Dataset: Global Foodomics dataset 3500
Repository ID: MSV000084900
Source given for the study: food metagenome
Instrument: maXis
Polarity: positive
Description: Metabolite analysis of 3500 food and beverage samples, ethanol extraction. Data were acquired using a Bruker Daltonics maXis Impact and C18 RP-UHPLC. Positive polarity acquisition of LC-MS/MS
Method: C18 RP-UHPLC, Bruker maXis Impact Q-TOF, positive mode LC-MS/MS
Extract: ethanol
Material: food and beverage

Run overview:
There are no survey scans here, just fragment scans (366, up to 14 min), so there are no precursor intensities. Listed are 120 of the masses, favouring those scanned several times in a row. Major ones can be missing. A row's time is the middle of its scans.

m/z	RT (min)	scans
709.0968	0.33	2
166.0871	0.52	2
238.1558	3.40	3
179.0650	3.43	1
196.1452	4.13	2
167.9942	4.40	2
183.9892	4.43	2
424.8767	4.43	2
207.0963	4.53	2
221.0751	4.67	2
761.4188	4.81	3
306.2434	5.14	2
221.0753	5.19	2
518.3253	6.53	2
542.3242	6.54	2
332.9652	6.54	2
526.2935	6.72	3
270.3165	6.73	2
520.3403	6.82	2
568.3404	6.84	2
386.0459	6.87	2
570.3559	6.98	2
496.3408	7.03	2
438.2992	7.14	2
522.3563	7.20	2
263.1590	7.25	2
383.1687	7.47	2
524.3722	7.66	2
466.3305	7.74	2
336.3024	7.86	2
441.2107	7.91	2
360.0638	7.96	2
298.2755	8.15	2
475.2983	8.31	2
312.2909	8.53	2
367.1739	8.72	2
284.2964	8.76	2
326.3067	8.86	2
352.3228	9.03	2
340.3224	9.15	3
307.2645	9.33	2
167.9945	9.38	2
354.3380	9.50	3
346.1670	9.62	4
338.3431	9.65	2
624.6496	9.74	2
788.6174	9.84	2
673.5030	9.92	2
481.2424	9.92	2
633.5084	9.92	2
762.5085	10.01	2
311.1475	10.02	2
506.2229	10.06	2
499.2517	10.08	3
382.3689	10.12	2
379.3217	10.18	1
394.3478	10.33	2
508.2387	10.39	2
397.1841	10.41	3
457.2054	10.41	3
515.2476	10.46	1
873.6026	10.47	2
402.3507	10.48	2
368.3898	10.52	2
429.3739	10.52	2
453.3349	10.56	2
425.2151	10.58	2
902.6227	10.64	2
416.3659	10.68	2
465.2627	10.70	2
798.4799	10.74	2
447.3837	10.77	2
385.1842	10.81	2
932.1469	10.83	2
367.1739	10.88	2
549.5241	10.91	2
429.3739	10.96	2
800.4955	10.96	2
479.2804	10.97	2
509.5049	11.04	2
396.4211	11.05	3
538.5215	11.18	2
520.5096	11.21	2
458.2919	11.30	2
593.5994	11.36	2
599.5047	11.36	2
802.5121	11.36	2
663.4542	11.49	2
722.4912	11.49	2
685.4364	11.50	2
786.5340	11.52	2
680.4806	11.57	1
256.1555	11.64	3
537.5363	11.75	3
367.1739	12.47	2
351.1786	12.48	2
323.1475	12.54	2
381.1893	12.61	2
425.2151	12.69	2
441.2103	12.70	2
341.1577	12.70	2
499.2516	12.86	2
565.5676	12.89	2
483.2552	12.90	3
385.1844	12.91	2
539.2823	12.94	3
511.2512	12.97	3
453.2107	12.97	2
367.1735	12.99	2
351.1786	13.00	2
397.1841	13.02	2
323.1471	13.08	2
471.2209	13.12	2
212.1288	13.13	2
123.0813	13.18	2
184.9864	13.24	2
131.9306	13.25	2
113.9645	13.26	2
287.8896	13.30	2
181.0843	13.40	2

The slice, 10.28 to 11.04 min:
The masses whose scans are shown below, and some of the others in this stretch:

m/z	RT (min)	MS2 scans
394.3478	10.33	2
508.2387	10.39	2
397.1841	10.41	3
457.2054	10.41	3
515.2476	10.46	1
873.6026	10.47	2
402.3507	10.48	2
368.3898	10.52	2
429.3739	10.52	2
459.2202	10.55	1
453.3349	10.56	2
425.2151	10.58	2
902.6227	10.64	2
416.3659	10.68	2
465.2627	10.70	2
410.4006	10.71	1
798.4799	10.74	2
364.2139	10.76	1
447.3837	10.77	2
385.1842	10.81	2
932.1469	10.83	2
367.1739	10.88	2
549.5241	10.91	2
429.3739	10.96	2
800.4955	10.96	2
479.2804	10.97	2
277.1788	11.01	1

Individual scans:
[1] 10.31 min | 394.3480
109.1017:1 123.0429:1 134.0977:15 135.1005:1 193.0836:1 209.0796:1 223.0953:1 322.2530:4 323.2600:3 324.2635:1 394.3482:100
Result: [M+H]+ of C28H43N; best candidate, uncertain: DODPA, CC(C)(C)CC(C)(C)c1ccc(Nc2ccc(C(C)(C)CC(C)(C)C)cc2)cc1. This scan alone may not settle the call.
Possible structures for C28H43N [M+H]+ (probability):
DODPA, CC(C)(C)CC(C)(C)c1ccc(Nc2ccc(C(C)(C)CC(C)(C)C)cc2)cc1 52%
CCC(C)(C)C(C)(C)c1ccc(Nc2ccc(C(C)(C)C(C)(C)CC)cc2)cc1 4%
CCCCCC(C)(C)c1ccc(Nc2ccc(C(C)(C)CCCCC)cc2)cc1 3%
none of these 41%
Peak assignments:
m/z 394.3482 C28H44N+ precursor
m/z 134.0977 C9H12N+

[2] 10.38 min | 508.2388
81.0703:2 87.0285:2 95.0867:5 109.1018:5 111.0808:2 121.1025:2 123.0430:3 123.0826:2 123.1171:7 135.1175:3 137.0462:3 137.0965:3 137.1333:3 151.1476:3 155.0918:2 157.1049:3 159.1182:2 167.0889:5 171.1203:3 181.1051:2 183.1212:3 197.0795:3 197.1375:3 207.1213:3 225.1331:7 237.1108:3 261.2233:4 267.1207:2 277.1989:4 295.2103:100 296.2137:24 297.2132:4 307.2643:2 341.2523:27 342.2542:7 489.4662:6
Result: Small ions: 123.1171 C9H15+, 109.1018 C8H13+, 95.0867 C7H11+.

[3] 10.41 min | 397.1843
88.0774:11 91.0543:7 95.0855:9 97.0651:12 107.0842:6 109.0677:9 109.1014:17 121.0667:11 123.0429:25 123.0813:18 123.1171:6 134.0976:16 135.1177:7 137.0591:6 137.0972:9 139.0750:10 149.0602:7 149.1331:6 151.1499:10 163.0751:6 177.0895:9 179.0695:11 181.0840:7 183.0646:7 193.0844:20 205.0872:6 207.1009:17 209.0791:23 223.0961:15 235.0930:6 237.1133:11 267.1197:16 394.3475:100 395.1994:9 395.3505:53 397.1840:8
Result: Tentative composition C18H30NaO8+. This scan alone may not settle the call.

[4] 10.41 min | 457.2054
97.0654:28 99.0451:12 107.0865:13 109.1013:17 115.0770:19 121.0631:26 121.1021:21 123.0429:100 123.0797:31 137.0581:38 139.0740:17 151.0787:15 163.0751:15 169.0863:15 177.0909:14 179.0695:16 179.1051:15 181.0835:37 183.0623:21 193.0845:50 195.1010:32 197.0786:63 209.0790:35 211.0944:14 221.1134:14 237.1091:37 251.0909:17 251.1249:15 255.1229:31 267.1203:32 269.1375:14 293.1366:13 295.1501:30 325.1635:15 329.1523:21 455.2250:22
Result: Likely formula C20H34O10 ([M+Na]+, ion C20H34NaO10+).
Peak assignments:
m/z 325.1635 C15H26NaO6+
m/z 293.1366 C14H22NaO5+
m/z 269.1375 C12H22NaO5+
m/z 255.1229 C11H20NaO5+
m/z 251.0909 C11H16NaO5+
m/z 211.0944 C9H16NaO4+
m/z 195.1010 C9H16NaO3+
m/z 193.0845 C9H14NaO3+
m/z 179.1051 C9H16NaO2+
m/z 179.0695 C8H12NaO3+
m/z 177.0909 C9H14NaO2+
m/z 169.0863 C9H13O3+
m/z 163.0751 C8H12NaO2+
m/z 139.0740 C6H12NaO2+
m/z 121.1021 C9H13+
m/z 121.0631 C6H10NaO+
m/z 115.0770 C6H11O2+
m/z 109.1013 C8H13+
m/z 107.0865 C8H11+
m/z 99.0451 C5H7O2+
m/z 97.0654 C6H9O+

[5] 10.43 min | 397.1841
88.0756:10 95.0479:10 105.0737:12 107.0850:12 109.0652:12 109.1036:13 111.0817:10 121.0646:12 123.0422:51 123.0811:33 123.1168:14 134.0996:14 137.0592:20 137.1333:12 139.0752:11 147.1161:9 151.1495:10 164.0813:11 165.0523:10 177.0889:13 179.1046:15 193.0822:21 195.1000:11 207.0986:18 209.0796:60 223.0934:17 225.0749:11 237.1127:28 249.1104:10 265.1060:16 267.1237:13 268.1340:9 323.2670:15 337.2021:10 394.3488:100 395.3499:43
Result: Likely formula C18H30O8 ([M+Na]+, ion C18H30NaO8+). This scan alone may not settle the call.
Peak assignments:
m/z 265.1060 C12H18NaO5+
m/z 249.1104 C12H18NaO4+
m/z 225.0749 C9H14NaO5+
m/z 195.1000 C9H16NaO3+
m/z 179.1046 C9H16NaO2+
m/z 177.0889 C9H14NaO2+
m/z 151.1495 C11H19+
m/z 137.1333 C10H17+
m/z 123.1168 C9H15+
m/z 111.0817 C7H11O+
m/z 109.0652 C7H9O+
m/z 95.0479 C4H8NaO+

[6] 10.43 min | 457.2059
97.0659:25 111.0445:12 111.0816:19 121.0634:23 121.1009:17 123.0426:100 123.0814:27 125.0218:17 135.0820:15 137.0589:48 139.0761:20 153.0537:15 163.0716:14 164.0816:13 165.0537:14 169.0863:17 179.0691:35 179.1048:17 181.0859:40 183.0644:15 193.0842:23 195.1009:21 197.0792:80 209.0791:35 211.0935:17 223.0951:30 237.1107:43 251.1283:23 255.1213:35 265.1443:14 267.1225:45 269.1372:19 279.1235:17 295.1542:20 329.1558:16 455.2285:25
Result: Likely formula C20H34O10 ([M+Na]+, ion C20H34NaO10+). This scan alone may not settle the call.
Peak assignments:
m/z 295.1542 C14H24NaO5+
m/z 279.1235 C13H20NaO5+
m/z 269.1372 C12H22NaO5+
m/z 267.1225 C12H20NaO5+
m/z 255.1213 C11H20NaO5+
m/z 223.0951 C10H16NaO4+
m/z 197.0792 C8H14NaO4+
m/z 195.1009 C9H16NaO3+
m/z 193.0842 C9H14NaO3+
m/z 183.0644 C7H12NaO4+
m/z 181.0859 C8H14NaO3+
m/z 179.1048 C9H16NaO2+
m/z 179.0691 C8H12NaO3+
m/z 169.0863 C9H13O3+
m/z 165.0537 C7H10NaO3+
m/z 153.0537 C6H10NaO3+
m/z 139.0761 C8H11O2+
m/z 135.0820 C9H11O+
m/z 125.0218 C4H6NaO3+
m/z 121.0634 C6H10NaO+
m/z 111.0816 C7H11O+
m/z 111.0445 C6H7O2+
m/z 97.0659 C6H9O+

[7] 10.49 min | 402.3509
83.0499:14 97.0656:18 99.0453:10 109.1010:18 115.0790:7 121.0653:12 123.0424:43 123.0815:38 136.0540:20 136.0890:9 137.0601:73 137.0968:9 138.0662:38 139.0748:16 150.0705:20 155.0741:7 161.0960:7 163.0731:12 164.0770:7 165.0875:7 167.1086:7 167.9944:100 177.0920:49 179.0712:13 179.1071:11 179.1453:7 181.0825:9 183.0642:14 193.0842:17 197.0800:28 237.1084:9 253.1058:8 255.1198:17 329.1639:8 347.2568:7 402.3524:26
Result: Small ions: 167.1086 C10H15O2+, 99.0453 C5H7O2+.

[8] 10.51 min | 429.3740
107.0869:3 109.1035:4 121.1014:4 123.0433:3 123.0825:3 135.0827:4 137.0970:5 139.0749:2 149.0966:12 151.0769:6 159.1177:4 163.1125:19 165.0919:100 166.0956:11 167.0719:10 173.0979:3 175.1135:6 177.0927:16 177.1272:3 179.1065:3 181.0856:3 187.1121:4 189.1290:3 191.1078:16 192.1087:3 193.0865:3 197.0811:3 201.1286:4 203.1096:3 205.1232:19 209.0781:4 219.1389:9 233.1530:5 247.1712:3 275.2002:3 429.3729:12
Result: The ion is C29H49O2+.
Possible structures (probability):
Cc1c(C)c2c(c(C)c1O)C=CC(C)(CCCC(C)CCCC(C)CCCC(C)C)O2 as [M+H]+ 12%
Tocopherylquinone, CC1=C(C)C(=O)C(CCC(C)(O)CCCC(C)CCCC(C)CCCC(C)C)=C(C)C1=O as [M+H-H2O]+ 9%
Cc1c(C)c2c(c(C)c1O)CCC(C)(CCCC(C)CCCC(C)CCCC(C)(C)O)O2 as [M+H-H2O]+ 4%
13-hydroxy-alpha-tocopherol, Cc1c(C)c2c(c(C)c1O)CCC(C)(CCCC(C)CCCC(C)CCCC(C)CO)O2 as [M+H-H2O]+ 3%
none of these 72%
Peak assignments:
m/z 429.3729 C29H49O2+ precursor
m/z 219.1389 C14H19O2+
m/z 205.1232 C13H17O2+
m/z 201.1286 C14H17O+
m/z 191.1078 C12H15O2+
m/z 177.0927 C11H13O2+
m/z 175.1135 C12H15O+
m/z 165.0919 C10H13O2+
m/z 163.1125 C11H15O+
m/z 151.0769 C9H11O2+
m/z 149.0966 C10H13O+
m/z 137.0970 C9H13O+

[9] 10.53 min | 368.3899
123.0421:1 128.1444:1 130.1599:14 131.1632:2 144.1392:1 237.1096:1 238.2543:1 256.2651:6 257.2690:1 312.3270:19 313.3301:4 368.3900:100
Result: Likely formula C24H49NO ([M+H]+, ion C24H50NO+).
Possible structures for C24H49NO [M+H]+ (probability):
N,N-dibutylhexadecanamide, CCCCCCCCCCCCCCCC(=O)N(CCCC)CCCC 29%
CCCCCCCCCCCCCCCC(=O)N(CC(C)C)CC(C)C (in silico) 10%
none of these 61%
Peak assignments:
m/z 368.3900 C24H50NO+ precursor
m/z 312.3270 C20H42NO+ (loss of C4H8)
m/z 256.2651 C16H34NO+
m/z 144.1392 C8H18NO+
m/z 130.1599 C8H20N+

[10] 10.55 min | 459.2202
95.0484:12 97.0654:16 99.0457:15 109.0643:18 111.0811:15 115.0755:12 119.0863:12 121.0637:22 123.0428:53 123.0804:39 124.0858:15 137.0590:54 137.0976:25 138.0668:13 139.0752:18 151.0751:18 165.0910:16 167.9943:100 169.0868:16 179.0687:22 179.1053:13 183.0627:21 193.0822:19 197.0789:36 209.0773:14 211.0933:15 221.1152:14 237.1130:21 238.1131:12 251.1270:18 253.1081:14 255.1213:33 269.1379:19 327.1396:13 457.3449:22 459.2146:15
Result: Tentative composition C20H36NaO10+. This ion alone may not settle the call.
Peak assignments:
m/z 269.1379 C12H22NaO5+
m/z 255.1213 C11H20NaO5+
m/z 251.1270 C12H20NaO4+
m/z 221.1152 C11H18NaO3+
m/z 197.0789 C8H14NaO4+
m/z 179.1053 C9H16NaO2+
m/z 179.0687 C8H12NaO3+
m/z 169.0868 C9H13O3+
m/z 137.0976 C9H13O+
m/z 121.0637 C6H10NaO+
m/z 119.0863 C9H11+
m/z 115.0755 C6H11O2+
m/z 111.0811 C7H11O+
m/z 99.0457 C5H7O2+
m/z 97.0654 C6H9O+
m/z 95.0484 C4H8NaO+

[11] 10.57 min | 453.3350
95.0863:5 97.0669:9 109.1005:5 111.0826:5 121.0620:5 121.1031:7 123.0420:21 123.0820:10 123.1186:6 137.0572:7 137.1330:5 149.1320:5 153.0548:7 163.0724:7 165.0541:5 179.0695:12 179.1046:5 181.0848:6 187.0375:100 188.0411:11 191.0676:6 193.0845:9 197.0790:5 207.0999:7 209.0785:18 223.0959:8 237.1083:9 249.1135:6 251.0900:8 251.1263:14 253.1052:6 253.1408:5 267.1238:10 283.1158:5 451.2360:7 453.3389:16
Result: Tentative composition C28H46NaO3+.
Peak assignments:
m/z 453.3389 C28H46NaO3+ precursor
m/z 207.0999 C10H16NaO3+
m/z 193.0845 C9H14NaO3+
m/z 187.0375 C9H8NaO3+
m/z 181.0848 C8H14NaO3+
m/z 179.1046 C9H16NaO2+
m/z 179.0695 C8H12NaO3+
m/z 165.0541 C7H10NaO3+
m/z 153.0548 C8H9O3+
m/z 137.1330 C10H17+
m/z 123.1186 C9H15+
m/z 95.0863 C7H11+

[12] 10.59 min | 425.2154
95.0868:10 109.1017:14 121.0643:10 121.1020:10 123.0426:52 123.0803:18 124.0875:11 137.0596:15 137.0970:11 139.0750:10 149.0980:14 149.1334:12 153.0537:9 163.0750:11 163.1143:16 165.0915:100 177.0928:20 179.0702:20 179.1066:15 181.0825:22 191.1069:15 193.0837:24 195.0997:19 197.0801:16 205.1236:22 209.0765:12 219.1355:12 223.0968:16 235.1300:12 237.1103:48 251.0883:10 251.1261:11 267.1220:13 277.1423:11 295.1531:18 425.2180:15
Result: Likely formula C20H34O8 ([M+Na]+, ion C20H34NaO8+). This scan alone may not settle the call.
Peak assignments:
m/z 425.2180 C20H34NaO8+ precursor
m/z 295.1531 C14H24NaO5+
m/z 277.1423 C14H22NaO4+
m/z 267.1220 C12H20NaO5+
m/z 251.1261 C12H20NaO4+
m/z 205.1236 C13H17O2+
m/z 197.0801 C8H14NaO4+
m/z 195.0997 C9H16NaO3+
m/z 191.1069 C12H15O2+
m/z 179.1066 C9H16NaO2+
m/z 179.0702 C8H12NaO3+
m/z 177.0928 C11H13O2+
m/z 165.0915 C10H13O2+
m/z 163.0750 C8H12NaO2+
m/z 153.0537 C6H10NaO3+
m/z 149.1334 C11H17+
m/z 149.0980 C10H13O+
m/z 137.0970 C9H13O+
m/z 121.1020 C9H13+
m/z 109.1017 C8H13+
m/z 95.0868 C7H11+

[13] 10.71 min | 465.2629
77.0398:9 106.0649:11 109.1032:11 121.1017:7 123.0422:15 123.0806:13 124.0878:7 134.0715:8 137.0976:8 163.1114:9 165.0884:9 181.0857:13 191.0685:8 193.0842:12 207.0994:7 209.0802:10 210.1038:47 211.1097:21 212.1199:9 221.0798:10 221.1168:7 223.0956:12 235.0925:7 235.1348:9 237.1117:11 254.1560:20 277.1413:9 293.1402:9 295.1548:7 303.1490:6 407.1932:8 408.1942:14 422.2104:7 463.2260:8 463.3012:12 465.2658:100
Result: Small ions: 137.0976 C9H13O+, 134.0715 C7H8N3+, 121.1017 C9H13+, 77.0398 C6H5+.

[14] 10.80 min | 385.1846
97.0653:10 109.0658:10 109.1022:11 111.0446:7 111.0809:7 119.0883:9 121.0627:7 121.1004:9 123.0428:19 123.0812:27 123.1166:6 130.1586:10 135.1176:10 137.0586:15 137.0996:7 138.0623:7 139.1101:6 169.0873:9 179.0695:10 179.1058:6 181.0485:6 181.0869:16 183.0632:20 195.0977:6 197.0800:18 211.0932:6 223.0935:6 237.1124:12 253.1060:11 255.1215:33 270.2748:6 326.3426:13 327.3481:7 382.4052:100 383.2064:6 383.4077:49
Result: Small ions: 135.1176 C10H15+, 109.1022 C8H13+, 109.0658 C7H9O+.

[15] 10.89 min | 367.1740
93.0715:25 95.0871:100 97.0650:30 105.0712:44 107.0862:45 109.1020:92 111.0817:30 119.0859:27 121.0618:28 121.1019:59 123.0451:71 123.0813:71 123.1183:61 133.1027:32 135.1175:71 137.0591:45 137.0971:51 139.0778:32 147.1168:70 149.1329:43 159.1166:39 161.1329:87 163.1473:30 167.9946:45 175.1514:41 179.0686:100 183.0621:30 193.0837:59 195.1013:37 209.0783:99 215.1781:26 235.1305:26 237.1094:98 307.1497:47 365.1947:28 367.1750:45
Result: Small ions: 161.1329 C12H17+, 149.1329 C11H17+, 135.1175 C10H15+, 133.1027 C10H13+, 123.1183 C9H15+, 121.1019 C9H13+, 119.0859 C9H11+, 111.0817 C7H11O+, 109.1020 C8H13+, 107.0862 C8H11+, 105.0712 C8H9+, 95.0871 C7H11+, 93.0715 C7H9+.

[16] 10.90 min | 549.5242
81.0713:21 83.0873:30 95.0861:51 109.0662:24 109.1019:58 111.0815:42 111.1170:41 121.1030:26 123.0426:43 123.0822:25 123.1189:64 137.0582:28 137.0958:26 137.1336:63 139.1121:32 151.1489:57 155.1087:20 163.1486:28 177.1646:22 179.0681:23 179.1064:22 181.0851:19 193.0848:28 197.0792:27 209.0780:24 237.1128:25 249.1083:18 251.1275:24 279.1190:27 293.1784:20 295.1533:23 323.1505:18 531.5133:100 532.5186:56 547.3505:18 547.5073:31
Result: Small ions: 163.1486 C12H19+, 155.1087 C9H15O2+, 151.1489 C11H19+, 137.1336 C10H17+, 121.1030 C9H13+, 111.1170 C8H15+, 111.0815 C7H11O+, 109.1019 C8H13+, 109.0662 C7H9O+, 95.0861 C7H11+, 81.0713 C6H9+.

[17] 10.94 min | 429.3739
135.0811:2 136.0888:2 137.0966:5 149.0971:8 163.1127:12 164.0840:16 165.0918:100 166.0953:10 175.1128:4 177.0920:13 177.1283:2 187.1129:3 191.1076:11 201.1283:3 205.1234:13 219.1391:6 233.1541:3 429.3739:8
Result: Likely formula C29H48O2 ([M+H]+, ion C29H49O2+).
Peak assignments:
m/z 429.3739 C29H49O2+ precursor
m/z 219.1391 C14H19O2+
m/z 205.1234 C13H17O2+
m/z 191.1076 C12H15O2+
m/z 177.0920 C11H13O2+
m/z 165.0918 C10H13O2+
m/z 164.0840 C10H12O2+•
m/z 163.1127 C11H15O+
m/z 149.0971 C10H13O+
m/z 137.0966 C9H13O+

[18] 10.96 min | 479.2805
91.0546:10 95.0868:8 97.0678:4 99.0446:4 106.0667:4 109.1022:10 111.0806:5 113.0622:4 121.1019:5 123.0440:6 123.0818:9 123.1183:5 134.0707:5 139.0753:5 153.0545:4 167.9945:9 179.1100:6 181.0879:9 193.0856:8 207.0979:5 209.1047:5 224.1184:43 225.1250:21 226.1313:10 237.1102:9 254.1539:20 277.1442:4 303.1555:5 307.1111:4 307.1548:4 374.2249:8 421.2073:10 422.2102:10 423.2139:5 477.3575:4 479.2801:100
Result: Small ions: 123.1183 C9H15+, 121.1019 C9H13+, 109.1022 C8H13+, 106.0667 C7H8N+, 95.0868 C7H11+, 91.0546 C7H7+.

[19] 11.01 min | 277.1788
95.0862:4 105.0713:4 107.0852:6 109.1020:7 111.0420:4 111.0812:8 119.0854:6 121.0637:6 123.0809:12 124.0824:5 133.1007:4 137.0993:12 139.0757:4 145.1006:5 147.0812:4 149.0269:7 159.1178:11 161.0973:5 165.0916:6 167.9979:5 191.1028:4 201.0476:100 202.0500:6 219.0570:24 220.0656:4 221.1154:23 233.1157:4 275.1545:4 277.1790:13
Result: Tentative composition C17H25O3+. The call may need more than this one scan. Some main peaks are unassigned, so the spectrum may be mixed.

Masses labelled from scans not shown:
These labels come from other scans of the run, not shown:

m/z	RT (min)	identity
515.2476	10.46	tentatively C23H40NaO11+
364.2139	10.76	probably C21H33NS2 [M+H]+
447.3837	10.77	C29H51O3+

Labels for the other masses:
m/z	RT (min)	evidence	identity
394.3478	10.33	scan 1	tentatively DODPA, C28H43N [M+H]+, usually a lab contaminant
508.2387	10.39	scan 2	unknown
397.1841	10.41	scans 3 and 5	probably C18H30O8 [M+Na]+
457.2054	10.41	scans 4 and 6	probably C20H34O10 [M+Na]+
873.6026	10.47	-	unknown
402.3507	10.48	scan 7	unknown
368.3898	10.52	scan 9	probably C24H49NO [M+H]+
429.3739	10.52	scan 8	C29H49O2+
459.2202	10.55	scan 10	tentatively C20H36NaO10+
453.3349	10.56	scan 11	tentatively C28H46NaO3+
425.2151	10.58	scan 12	probably C20H34O8 [M+Na]+
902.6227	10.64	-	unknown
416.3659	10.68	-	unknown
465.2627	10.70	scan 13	unknown
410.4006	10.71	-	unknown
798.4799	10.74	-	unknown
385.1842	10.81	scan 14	unknown
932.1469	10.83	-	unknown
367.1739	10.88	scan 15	unknown
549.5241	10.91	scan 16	unknown
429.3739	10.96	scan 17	probably C29H48O2 [M+H]+
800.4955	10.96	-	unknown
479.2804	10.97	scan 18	unknown
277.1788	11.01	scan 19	tentatively C17H25O3+ (the spectrum may be mixed)